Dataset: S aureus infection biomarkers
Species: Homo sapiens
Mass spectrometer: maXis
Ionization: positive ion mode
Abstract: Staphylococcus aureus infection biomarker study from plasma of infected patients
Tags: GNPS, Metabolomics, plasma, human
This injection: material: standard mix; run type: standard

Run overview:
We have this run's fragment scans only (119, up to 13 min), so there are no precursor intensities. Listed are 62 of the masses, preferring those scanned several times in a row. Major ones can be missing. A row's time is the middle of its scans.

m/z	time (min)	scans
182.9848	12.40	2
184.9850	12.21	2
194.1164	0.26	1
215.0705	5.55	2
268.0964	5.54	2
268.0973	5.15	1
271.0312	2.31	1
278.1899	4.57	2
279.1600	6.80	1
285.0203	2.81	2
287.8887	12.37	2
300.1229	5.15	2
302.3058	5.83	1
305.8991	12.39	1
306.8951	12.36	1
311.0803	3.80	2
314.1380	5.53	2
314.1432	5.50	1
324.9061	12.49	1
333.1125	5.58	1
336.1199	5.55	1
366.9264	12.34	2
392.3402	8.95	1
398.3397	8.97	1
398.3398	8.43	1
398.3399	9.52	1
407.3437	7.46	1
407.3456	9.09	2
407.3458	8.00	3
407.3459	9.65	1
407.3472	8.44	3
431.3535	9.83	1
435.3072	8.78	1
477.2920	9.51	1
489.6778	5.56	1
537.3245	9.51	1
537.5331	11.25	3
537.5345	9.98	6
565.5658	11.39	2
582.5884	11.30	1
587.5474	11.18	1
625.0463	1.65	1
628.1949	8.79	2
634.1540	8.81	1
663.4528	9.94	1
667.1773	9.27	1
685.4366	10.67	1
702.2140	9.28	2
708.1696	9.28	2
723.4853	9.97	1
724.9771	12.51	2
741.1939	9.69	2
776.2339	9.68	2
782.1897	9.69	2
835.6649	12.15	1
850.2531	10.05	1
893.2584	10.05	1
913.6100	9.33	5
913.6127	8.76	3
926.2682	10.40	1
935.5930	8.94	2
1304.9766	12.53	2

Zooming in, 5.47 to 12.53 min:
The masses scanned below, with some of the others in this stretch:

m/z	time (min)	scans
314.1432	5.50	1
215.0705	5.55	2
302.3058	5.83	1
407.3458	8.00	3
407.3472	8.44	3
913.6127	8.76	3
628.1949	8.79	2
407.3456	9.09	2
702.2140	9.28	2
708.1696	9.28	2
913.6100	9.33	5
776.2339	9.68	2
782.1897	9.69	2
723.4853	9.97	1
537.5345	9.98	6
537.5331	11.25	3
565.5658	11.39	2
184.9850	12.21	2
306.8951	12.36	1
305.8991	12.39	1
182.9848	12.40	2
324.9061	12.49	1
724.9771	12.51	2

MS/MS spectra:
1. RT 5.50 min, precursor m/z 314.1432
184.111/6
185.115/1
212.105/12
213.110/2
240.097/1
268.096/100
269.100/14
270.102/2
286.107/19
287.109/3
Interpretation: Probably not a sample metabolite as such: calcium adduct ion, CaC17H24NO2+.

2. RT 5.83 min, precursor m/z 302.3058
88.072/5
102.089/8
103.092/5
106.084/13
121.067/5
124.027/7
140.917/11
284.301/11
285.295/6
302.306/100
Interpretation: Ion formula probably C18H40NO2+.

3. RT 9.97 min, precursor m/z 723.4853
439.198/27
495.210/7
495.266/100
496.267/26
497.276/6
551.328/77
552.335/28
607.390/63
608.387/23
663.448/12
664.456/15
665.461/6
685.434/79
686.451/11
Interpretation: Ion formula probably C39H73NaO8P+. Another ion of the same compound would help confirm this. Some main peaks are unassigned, so the spectrum may be mixed.

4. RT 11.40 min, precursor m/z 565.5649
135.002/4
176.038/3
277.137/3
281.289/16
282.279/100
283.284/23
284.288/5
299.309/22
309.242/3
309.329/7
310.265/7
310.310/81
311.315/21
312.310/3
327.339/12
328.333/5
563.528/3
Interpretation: [M+H]+ of C36H72N2O2; probably N-[2-(hexadecanoylamino)ethyl]octadecanamide, CCCCCCCCCCCCCCCCCC(=O)NCCNC(=O)CCCCCCCCCCCCCCC or a near isomer. Likely class: Fatty Acyls.
Assigned peaks: m/z 327.339 C20H43N2O+ | m/z 310.310 C20H40NO+ | m/z 282.279 C18H36NO+

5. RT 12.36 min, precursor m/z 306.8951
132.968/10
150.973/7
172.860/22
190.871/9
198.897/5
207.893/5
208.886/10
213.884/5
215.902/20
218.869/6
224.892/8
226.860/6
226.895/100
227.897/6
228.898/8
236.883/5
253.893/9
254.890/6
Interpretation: Reads as inorganic or metal-containing ion.

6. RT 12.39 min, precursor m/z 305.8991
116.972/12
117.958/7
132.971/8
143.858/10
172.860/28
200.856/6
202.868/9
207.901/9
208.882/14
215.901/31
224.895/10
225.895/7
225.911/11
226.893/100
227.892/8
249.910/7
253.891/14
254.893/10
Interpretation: Reads as inorganic or metal-containing ion.

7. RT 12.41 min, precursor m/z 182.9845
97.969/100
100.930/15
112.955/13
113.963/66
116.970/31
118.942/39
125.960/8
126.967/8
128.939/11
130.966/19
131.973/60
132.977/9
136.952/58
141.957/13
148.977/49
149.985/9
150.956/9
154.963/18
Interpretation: Reads as inorganic or metal-containing ion.

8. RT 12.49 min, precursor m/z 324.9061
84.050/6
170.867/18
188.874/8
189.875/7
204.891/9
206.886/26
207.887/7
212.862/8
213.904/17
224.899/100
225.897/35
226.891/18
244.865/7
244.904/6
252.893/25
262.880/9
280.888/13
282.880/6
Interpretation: Reads as inorganic or metal-containing ion.

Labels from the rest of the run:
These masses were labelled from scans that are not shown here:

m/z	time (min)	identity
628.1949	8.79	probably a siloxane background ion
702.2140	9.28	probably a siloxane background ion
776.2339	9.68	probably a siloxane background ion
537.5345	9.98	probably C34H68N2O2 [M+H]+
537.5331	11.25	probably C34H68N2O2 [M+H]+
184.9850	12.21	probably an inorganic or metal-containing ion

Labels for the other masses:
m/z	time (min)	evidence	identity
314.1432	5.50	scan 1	probably a calcium adduct ion
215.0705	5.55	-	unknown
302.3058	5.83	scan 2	tentatively C18H40NO2+
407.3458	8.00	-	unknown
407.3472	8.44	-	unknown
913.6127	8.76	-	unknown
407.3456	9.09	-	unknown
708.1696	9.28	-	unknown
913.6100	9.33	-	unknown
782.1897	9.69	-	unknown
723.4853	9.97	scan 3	tentatively C39H73NaO8P+ (the spectrum may be mixed)
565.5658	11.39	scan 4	likely N-[2-(hexadecanoylamino)ethyl]octadecanamide or an isomer, C36H72N2O2 [M+H]+, usually a lab contaminant
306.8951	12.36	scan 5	probably an inorganic or metal-containing ion
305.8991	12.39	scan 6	probably an inorganic or metal-containing ion
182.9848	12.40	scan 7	probably an inorganic or metal-containing ion
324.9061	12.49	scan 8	probably an inorganic or metal-containing ion
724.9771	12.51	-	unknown